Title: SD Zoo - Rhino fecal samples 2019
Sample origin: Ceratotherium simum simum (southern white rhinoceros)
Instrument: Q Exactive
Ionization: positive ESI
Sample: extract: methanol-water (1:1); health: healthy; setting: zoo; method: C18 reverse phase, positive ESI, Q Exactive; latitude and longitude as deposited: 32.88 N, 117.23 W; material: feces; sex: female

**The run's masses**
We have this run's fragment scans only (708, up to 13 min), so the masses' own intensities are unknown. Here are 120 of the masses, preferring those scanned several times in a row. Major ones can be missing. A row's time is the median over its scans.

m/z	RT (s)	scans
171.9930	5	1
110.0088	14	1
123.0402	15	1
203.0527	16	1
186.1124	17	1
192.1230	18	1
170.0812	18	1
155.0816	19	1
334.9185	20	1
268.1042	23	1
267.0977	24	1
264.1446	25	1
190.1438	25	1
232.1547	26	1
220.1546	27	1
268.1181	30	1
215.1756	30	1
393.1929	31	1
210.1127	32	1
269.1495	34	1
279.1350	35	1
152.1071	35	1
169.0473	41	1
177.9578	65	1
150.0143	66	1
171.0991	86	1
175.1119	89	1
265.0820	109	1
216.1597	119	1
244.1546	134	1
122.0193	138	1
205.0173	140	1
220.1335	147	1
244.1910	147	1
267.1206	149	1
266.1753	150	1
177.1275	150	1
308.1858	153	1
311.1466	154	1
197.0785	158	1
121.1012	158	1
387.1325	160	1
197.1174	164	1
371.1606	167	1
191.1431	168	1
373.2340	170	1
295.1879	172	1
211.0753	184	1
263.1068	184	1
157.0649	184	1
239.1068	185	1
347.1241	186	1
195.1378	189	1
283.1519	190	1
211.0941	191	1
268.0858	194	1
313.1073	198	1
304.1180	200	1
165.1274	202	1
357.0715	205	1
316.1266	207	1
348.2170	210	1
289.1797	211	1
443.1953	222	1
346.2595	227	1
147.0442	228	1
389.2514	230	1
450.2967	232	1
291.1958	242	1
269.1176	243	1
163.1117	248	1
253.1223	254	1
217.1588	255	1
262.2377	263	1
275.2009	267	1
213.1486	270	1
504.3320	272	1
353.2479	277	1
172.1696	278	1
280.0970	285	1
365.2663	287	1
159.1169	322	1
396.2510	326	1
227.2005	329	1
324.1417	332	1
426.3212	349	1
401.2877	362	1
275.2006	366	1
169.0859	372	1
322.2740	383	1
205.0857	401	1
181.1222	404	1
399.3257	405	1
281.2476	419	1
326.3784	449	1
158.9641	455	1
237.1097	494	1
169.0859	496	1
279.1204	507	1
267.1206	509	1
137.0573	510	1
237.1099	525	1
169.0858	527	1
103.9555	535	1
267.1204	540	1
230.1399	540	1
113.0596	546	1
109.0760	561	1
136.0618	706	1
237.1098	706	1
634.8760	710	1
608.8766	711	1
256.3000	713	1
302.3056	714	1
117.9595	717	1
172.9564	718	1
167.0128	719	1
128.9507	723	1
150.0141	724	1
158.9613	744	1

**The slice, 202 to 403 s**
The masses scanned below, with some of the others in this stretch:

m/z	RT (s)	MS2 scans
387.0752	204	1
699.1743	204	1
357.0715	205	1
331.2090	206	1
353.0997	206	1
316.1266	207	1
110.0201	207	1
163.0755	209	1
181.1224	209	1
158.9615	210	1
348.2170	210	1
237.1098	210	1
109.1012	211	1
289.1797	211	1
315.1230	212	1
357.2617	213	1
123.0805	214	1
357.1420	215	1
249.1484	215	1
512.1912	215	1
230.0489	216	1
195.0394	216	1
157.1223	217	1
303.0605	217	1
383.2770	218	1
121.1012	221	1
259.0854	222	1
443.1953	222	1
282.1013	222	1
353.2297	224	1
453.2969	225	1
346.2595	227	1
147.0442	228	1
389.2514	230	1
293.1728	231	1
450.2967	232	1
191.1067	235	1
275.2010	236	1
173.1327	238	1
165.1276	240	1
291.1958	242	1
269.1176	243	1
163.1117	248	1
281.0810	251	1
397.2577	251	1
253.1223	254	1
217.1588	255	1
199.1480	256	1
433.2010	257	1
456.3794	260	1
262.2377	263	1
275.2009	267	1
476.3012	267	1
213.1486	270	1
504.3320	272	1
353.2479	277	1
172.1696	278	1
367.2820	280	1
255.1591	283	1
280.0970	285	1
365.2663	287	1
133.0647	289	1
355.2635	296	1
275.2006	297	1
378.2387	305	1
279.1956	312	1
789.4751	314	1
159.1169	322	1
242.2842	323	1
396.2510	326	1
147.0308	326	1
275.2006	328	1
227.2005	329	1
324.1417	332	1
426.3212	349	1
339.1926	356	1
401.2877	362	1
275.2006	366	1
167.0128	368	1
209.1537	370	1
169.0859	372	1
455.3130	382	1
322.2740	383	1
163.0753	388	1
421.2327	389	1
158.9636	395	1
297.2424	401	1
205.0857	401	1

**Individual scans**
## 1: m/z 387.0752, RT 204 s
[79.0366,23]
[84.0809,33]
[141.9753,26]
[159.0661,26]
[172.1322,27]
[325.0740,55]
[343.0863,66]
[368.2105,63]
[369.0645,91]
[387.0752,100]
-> Losses from the precursor: H2O to 369.0645, CO2 to 343.0863. Small ions: 84.0809 C5H10N+.

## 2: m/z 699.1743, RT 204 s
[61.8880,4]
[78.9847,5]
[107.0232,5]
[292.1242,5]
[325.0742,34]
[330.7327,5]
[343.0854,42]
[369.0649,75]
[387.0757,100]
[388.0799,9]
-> Ranked ion formulas (unconfirmed): C34H35O14S+ 0.62. The first would be C34H34O14S as [M+H]+. If C34H35O14S+: assigned product ions: 387.0757 C16H19O9S+, 369.0649 C16H17O8S+, 343.0854 C15H19O7S+, 325.0742 C15H17O6S+, 78.9847 CH3O2S+.

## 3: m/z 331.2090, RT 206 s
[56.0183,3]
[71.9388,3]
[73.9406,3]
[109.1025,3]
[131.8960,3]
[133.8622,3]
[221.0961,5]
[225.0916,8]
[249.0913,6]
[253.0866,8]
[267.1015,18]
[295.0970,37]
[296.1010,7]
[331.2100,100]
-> Composition C15H32NaO6+; not identified further. This ion alone may not settle the call.

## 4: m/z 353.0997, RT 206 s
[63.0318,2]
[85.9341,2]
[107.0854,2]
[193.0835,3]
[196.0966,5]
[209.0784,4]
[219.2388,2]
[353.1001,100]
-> Ion formula probably C18H18NaO6+.

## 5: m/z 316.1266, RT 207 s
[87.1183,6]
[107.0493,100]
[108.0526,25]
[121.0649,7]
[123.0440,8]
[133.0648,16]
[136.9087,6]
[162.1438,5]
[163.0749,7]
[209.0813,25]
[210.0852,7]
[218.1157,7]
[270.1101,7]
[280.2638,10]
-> Ion formula probably C18H19O5+. What was isolated is the M+1 isotope of that ion.

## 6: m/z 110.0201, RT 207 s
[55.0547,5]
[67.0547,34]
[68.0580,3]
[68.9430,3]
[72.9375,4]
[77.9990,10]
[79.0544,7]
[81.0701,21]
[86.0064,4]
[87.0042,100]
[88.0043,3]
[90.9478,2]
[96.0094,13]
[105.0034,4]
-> No annotation.

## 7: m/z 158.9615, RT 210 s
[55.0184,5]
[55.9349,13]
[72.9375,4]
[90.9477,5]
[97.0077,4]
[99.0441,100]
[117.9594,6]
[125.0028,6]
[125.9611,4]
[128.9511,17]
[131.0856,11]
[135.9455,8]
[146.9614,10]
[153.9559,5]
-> Likely salt cluster ion.

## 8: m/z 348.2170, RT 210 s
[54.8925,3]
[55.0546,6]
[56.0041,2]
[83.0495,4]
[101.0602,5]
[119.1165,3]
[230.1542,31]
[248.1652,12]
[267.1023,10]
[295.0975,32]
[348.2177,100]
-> Ion formula probably C20H30NO4+.
Possible structures for C20H30NO4 [M]+ (probability): O=C(O)CCCCCCCC=Cc1cccc[n+]1CCCCC(=O)O (in silico): 0.13; O=C(O)CCCCCCCC=Cc1ccc[n+](CCCCC(=O)O)c1 (in silico): 0.04; not listed: 0.83
Assigned peaks: 348.2177: C20H30NO4+ precursor; 248.1652: C15H22NO2+ (loss of C5H8O2); 230.1542: C15H20NO+ (loss of C5H10O3); 101.0602: C5H9O2+; 83.0495: C5H7O+; 55.0546: C4H7+

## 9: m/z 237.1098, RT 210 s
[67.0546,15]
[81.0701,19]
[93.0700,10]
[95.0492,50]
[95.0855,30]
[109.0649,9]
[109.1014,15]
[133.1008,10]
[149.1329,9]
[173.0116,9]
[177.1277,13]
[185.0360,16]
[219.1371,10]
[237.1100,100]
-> Ion formula probably C11H18NaO4+.
Assigned peaks: 237.1100: C11H18NaO4+ precursor; 133.1008: C10H13+; 109.1014: C8H13+ (loss of C3H5NaO4); 109.0649: C7H9O+ (loss of C4H9NaO3); 95.0855: C7H11+ (loss of C4H7NaO4); 95.0492: C6H7O+ (loss of C5H11NaO3); 93.0700: C7H9+ (loss of C4H9NaO4); 81.0701: C6H9+ (loss of C5H9NaO4); 67.0546: C5H7+ (loss of C6H11NaO4)

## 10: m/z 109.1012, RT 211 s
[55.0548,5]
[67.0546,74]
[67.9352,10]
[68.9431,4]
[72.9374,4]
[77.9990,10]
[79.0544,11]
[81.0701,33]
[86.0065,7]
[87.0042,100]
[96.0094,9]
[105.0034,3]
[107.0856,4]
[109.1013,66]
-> Composition C8H13+; not identified further.

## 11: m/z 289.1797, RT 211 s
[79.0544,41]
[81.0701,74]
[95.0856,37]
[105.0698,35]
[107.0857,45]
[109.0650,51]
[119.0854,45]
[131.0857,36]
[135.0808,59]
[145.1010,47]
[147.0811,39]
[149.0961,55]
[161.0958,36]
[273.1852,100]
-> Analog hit: FA 18:4;O | [M+H-H2O]+ | delta +13.9793 | +O -H2. That gives C18H25O3+. The scaffold is a hypothesis.
Assigned peaks: 161.0958: C11H13O+ (loss of C7H12O2); 149.0961: C10H13O+ (loss of C8H12O2); 147.0811: C10H11O+ (loss of C8H14O2); 145.1010: C11H13+ (loss of C7H12O3); 135.0808: C9H11O+ (loss of C9H14O2); 131.0857: C10H11+ (loss of C8H14O3); 119.0854: C9H11+ (loss of C9H14O3); 109.0650: C7H9O+ (loss of C11H16O2); 107.0857: C8H11+ (loss of C10H14O3); 105.0698: C8H9+ (loss of C10H16O3); 95.0856: C7H11+ (loss of C11H14O3); 81.0701: C6H9+; 79.0544: C6H7+

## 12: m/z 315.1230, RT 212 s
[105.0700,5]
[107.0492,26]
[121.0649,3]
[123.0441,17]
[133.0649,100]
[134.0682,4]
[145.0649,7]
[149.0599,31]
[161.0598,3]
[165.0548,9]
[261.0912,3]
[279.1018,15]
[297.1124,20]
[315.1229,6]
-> Likely formula C18H18O5 ([M+H]+, ion C18H19O5+). Likely class: Furanoid lignans.
Possible structures for C18H18O5 [M+H]+ (probability): 5-Hydroxyenterolactone, O=C1OCC(Cc2cccc(O)c2)C1Cc1cc(O)cc(O)c1: 0.26; 4'-Hydroxyenterolactone, O=C1OCC(Cc2ccc(O)c(O)c2)C1Cc1cccc(O)c1: 0.10; 4-Hydroxyenterolactone, O=C1OCC(Cc2cccc(O)c2)C1Cc1ccc(O)c(O)c1: 0.08; 6'-Hydroxyenterolactone, O=C1OCC(Cc2cc(O)ccc2O)C1Cc1cccc(O)c1: 0.04; 6-Hydroxyenterolactone, O=C1OCC(Cc2cccc(O)c2)C1Cc1cc(O)ccc1O: 0.04; not listed: 0.48
Assigned peaks: 315.1229: C18H19O5+ precursor; 297.1124: C18H17O4+ (loss of H2O); 279.1018: C18H15O3+ (loss of 2 H2O); 165.0548: C9H9O3+ (loss of C9H10O2); 149.0599: C9H9O2+ (loss of C9H10O3); 145.0649: C10H9O+ (loss of C8H10O4); 133.0649: C9H9O+ (loss of C9H10O4); 123.0441: C7H7O2+ (loss of C11H12O3); 107.0492: C7H7O+; 105.0700: C8H9+

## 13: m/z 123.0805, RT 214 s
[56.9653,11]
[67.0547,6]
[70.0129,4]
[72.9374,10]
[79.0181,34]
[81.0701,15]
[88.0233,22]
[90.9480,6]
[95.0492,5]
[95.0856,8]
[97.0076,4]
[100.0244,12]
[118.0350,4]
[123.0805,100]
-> Likely formula C8H10O ([M+H]+, ion C8H11O+).

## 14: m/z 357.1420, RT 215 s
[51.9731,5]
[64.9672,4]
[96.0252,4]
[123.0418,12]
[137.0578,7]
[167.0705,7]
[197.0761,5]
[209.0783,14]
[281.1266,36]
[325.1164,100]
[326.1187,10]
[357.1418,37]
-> Likely formula C17H22N2O5 ([M+Na]+, ion C17H22N2NaO5+).
Assigned peaks: 357.1418: C17H22N2NaO5+ precursor; 325.1164: C16H18N2NaO4+ (loss of CH4O); 281.1266: C15H18N2NaO2+ (loss of C2H4O3); 209.0783: C9H14NaO4+ (loss of C8H8N2O); 167.0705: C9H11O3+ (loss of C8H11N2NaO2); 137.0578: C6H10NaO2+; 123.0418: C5H8NaO2+

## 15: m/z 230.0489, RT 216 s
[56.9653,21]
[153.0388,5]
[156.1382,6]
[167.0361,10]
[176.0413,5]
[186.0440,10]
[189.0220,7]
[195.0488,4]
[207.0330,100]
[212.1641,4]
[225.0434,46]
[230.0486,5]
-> Likely siloxane background ion.

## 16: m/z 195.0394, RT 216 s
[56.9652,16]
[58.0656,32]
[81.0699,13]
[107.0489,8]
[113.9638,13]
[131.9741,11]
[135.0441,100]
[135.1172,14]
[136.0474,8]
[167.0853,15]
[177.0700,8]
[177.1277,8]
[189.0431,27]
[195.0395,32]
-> No confident match or formula.

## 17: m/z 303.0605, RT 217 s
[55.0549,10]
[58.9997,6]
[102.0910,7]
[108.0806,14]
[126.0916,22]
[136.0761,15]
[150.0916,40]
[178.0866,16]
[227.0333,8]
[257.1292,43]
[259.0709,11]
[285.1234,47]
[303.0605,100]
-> Losses from the precursor: CO2 to 259.0709. Small ions: 136.0761 C8H10NO+, 108.0806 C7H10N+, 102.0910 C5H12NO+.

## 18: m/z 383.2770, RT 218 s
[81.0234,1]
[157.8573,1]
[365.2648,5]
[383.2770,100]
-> Ion formula probably C20H40NaO5+.

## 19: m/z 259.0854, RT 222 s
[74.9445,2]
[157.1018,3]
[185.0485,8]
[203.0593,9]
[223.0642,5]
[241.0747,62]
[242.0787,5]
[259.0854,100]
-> Likely metal adduct ion.

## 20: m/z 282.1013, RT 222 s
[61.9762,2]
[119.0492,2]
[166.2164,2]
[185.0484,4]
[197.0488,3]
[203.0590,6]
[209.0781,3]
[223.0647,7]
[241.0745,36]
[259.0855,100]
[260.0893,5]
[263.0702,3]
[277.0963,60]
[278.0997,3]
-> Likely metal adduct ion.

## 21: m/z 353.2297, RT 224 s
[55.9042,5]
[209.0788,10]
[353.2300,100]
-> Ion formula probably C18H34NaO5+. A better scan would help confirm this.
Assigned peaks: 353.2300: C18H34NaO5+ precursor; 209.0788: C9H14NaO4+ (loss of C9H20O)

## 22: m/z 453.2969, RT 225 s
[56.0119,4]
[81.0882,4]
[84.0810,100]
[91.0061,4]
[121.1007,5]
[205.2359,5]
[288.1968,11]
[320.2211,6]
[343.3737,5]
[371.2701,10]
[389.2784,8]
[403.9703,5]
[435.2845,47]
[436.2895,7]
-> Ranked ion formulas (unconfirmed): C24H41N2O6+ 0.52. The first would be C24H40N2O6 as [M+H]+. If C24H41N2O6+: fragment formulas: 435.2845 C24H39N2O5+, 371.2701 C23H35N2O2+, 288.1968 C18H26NO2+, 121.1007 C9H13+, 84.0810 C5H10N+.

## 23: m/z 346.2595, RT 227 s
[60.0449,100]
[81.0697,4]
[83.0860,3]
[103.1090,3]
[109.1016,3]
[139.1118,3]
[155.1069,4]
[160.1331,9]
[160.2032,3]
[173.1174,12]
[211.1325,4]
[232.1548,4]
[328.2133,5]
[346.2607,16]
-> Ion formula probably C18H36NO5+. A better scan would help confirm this.
Assigned peaks: 346.2607: C18H36NO5+ precursor; 232.1548: C11H22NO4+ (loss of C7H14O); 173.1174: C9H17O3+ (loss of C9H19NO2); 160.1331: C8H18NO2+ (loss of C10H18O3); 60.0449: C2H6NO+

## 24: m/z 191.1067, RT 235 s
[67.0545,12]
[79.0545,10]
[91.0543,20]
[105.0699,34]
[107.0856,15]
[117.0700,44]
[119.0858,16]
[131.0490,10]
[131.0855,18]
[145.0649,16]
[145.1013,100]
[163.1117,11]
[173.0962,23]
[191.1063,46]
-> Level 3: C12H14O2 | [M+H]+ | CCC=Cc1oc(O)c2c1CCC=C2 or isomer.
Assigned peaks: 191.1063: C12H15O2+ precursor; 173.0962: C12H13O+ (loss of H2O); 163.1117: C11H15O+ (loss of CO); 145.1013: C11H13+ (loss of CH2O2); 145.0649: C10H9O+ (loss of C2H6O); 131.0855: C10H11+ (loss of C2H4O2); 131.0490: C9H7O+ (loss of C3H8O); 119.0858: C9H11+ (loss of C3H4O2); 117.0700: C9H9+ (loss of C3H6O2); 107.0856: C8H11+ (loss of C4H4O2); 105.0699: C8H9+ (loss of C4H6O2); 91.0543: C7H7+ (loss of C5H8O2); 79.0545: C6H7+ (loss of C6H8O2); 67.0545: C5H7+ (loss of C7H8O2)

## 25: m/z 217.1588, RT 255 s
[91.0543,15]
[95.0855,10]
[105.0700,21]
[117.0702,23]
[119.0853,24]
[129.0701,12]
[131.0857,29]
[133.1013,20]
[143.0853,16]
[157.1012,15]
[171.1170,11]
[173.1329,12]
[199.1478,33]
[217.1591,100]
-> Composition C15H21O+; not identified further.
Assigned peaks: 217.1591: C15H21O+ precursor; 199.1478: C15H19+ (loss of H2O); 173.1329: C13H17+ (loss of C2H4O); 171.1170: C13H15+ (loss of C2H6O); 157.1012: C12H13+ (loss of C3H8O); 143.0853: C11H11+ (loss of C4H10O); 133.1013: C10H13+ (loss of C5H8O); 131.0857: C10H11+ (loss of C5H10O); 129.0701: C10H9+ (loss of C5H12O); 119.0853: C9H11+ (loss of C6H10O); 117.0702: C9H9+ (loss of C6H12O); 105.0700: C8H9+ (loss of C7H12O); 95.0855: C7H11+ (loss of C8H10O); 91.0543: C7H7+ (loss of C8H14O)

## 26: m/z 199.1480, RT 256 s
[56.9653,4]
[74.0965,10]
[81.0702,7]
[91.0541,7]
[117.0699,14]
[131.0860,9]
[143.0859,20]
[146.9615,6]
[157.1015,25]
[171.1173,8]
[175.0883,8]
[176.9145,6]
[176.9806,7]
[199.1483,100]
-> Composition C15H19+; not identified further.
Assigned peaks: 199.1483: C15H19+ precursor; 171.1173: C13H15+ (loss of C2H4); 157.1015: C12H13+ (loss of C3H6); 143.0859: C11H11+ (loss of C4H8); 131.0860: C10H11+ (loss of C5H8); 117.0699: C9H9+ (loss of C6H10); 91.0541: C7H7+ (loss of C8H12); 81.0702: C6H9+ (loss of C9H10)

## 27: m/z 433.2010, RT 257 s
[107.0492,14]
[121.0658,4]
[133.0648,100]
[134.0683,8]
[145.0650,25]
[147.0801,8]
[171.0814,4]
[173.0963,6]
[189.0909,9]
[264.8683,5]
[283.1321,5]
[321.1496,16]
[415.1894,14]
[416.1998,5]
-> Composition C27H29O5+; not identified further.
Assigned peaks: 415.1894: C27H27O4+ (loss of H2O); 321.1496: C21H21O3+ (loss of C6H8O2); 189.0909: C12H13O2+; 173.0963: C12H13O+; 171.0814: C12H11O+; 147.0801: C10H11O+; 145.0650: C10H9O+; 133.0648: C9H9O+; 121.0658: C8H9O+; 107.0492: C7H7O+

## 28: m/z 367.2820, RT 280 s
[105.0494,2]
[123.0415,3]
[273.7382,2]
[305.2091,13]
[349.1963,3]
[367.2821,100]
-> Composition C20H40NaO4+; not identified further.
Assigned peaks: 367.2821: C20H40NaO4+ precursor; 123.0415: C5H8NaO2+

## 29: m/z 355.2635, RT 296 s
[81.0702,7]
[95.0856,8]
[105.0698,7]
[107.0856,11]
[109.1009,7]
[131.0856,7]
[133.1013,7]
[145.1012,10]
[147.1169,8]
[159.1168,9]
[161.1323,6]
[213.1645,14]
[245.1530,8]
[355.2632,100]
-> Composition C24H35O2+; not identified further.
Assigned peaks: 355.2632: C24H35O2+ precursor; 245.1530: C16H21O2+ (loss of C8H14); 213.1645: C16H21+ (loss of C8H14O2); 161.1323: C12H17+ (loss of C12H18O2); 159.1168: C12H15+ (loss of C12H20O2); 147.1169: C11H15+; 145.1012: C11H13+; 133.1013: C10H13+; 131.0856: C10H11+; 109.1009: C8H13+; 107.0856: C8H11+; 105.0698: C8H9+; 95.0856: C7H11+; 81.0702: C6H9+

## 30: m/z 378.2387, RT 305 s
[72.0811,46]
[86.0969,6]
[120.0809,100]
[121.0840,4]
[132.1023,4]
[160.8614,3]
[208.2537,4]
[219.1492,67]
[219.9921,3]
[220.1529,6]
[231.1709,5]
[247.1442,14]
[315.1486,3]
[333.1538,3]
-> Tentatively Phe-Leu-Val, CC(C)CC(NC(=O)C(N)Cc1ccccc1)C(=O)NC(C(=O)O)C(C)C or a related isomer (C20H31N3O4, [M+H]+). Likely class: Polypeptides.
Assigned peaks: 247.1442: C14H19N2O2+ (loss of C6H13NO2); 231.1709: C11H23N2O3+ (loss of C9H9NO); 219.1492: C13H19N2O+ (loss of C7H13NO3); 120.0809: C8H10N+; 86.0969: C5H12N+; 72.0811: C4H10N+

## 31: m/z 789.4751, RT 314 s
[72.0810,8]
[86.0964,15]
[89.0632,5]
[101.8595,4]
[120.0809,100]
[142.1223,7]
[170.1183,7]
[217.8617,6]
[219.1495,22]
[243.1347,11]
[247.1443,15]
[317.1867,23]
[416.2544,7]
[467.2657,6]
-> Small ions: 170.1183 C9H16NO2+, 142.1223 C8H16NO+, 120.0809 C8H10N+, 86.0964 C5H12N+, 72.0810 C4H10N+.

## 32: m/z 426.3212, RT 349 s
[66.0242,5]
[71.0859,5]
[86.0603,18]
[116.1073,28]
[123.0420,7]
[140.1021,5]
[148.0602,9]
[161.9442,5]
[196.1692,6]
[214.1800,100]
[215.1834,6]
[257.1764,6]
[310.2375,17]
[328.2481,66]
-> The ion is best explained as C24H44NO5+.
Assigned peaks: 328.2481: C18H34NO4+ (loss of C6H10O); 310.2375: C18H32NO3+ (loss of C6H12O2); 214.1800: C12H24NO2+; 196.1692: C12H22NO+; 71.0859: C5H11+

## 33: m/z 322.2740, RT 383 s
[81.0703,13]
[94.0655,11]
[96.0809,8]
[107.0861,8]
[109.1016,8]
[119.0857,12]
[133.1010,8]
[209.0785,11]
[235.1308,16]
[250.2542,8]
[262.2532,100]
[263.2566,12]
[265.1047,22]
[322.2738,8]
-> Composition C20H36NO2+; not identified further.
Assigned peaks: 322.2738: C20H36NO2+ precursor; 262.2532: C18H32N+ (loss of C2H4O2); 133.1010: C10H13+ (loss of C10H23NO2); 119.0857: C9H11+; 109.1016: C8H13+; 107.0861: C8H11+; 96.0809: C6H10N+; 94.0655: C6H8N+; 81.0703: C6H9+

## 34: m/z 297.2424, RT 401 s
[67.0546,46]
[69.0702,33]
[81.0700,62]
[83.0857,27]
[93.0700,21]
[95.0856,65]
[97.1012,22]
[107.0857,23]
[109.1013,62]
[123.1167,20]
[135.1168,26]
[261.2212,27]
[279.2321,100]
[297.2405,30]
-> Composition C18H33O3+; not identified further.
Assigned peaks: 297.2405: C18H33O3+ precursor; 279.2321: C18H31O2+ (loss of H2O); 261.2212: C18H29O+ (loss of 2 H2O); 135.1168: C10H15+ (loss of C8H18O3); 123.1167: C9H15+ (loss of C9H18O3); 109.1013: C8H13+ (loss of C10H20O3); 107.0857: C8H11+ (loss of C10H22O3); 97.1012: C7H13+; 95.0856: C7H11+; 93.0700: C7H9+; 83.0857: C6H11+; 81.0700: C6H9+; 69.0702: C5H9+; 67.0546: C5H7+

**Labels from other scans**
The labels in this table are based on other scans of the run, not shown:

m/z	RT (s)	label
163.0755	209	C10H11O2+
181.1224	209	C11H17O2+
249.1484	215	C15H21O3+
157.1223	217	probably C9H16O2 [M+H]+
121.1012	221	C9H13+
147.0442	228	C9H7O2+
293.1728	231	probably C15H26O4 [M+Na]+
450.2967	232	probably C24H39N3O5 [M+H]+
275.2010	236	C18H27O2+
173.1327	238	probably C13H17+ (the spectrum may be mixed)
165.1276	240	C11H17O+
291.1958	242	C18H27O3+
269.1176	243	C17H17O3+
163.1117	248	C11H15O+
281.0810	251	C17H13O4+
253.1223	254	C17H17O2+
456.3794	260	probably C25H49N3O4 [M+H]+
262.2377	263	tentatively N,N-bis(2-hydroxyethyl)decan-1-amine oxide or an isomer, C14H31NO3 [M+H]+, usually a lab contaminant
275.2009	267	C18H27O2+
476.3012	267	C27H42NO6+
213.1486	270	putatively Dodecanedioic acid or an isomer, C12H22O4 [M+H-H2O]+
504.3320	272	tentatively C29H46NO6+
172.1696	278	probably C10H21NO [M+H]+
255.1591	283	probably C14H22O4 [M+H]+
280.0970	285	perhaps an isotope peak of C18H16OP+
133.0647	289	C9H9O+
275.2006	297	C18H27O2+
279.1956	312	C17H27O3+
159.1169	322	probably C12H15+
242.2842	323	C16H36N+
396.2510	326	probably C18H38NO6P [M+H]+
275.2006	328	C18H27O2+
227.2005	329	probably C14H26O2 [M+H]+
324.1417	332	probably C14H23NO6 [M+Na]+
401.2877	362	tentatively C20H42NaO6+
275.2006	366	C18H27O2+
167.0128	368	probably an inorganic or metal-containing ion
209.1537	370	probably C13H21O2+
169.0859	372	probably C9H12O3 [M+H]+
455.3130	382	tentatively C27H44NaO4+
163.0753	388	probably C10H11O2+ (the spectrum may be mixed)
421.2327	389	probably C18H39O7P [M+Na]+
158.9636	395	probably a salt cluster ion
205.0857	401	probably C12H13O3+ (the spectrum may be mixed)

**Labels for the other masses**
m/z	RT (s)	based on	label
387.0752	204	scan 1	unlabelled
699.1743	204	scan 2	unlabelled
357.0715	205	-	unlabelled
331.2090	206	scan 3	probably C15H32NaO6+
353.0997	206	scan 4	tentatively C18H18NaO6+
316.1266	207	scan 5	perhaps an isotope peak of C18H19O5+
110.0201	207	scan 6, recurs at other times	unlabelled (perhaps background, or a peak's tail)
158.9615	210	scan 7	probably a salt cluster ion
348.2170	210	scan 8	tentatively C20H30NO4+
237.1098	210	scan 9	tentatively C11H18NaO4+
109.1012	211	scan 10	probably C8H13+
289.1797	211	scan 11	C18H25O3+
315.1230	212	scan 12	probably C18H18O5 [M+H]+
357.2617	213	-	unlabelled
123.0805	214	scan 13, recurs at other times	probably C8H10O [M+H]+ (perhaps background, or a peak's tail)
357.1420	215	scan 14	probably C17H22N2O5 [M+Na]+
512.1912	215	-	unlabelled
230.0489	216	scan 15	probably a siloxane background ion
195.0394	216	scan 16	unlabelled
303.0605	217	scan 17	unlabelled
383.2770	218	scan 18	tentatively C20H40NaO5+
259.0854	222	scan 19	probably a metal adduct ion
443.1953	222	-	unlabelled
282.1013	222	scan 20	probably a metal adduct ion
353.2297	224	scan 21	tentatively C18H34NaO5+
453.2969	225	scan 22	unlabelled
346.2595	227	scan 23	tentatively C18H36NO5+
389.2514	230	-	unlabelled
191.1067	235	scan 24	tentatively CCC=Cc1oc(O)c2c1CCC=C2 or an isomer, C12H14O2 [M+H]+
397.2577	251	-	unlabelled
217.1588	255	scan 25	C15H21O+
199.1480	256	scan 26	C15H19+
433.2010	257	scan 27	C27H29O5+
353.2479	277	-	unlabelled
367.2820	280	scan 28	C20H40NaO4+
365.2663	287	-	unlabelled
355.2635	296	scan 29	C24H35O2+
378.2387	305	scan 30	tentatively Phe-Leu-Val or an isomer, C20H31N3O4 [M+H]+
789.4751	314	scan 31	unlabelled
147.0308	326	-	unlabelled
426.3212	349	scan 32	C24H44NO5+
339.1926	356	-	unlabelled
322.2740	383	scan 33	C20H36NO2+
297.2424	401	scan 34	C18H33O3+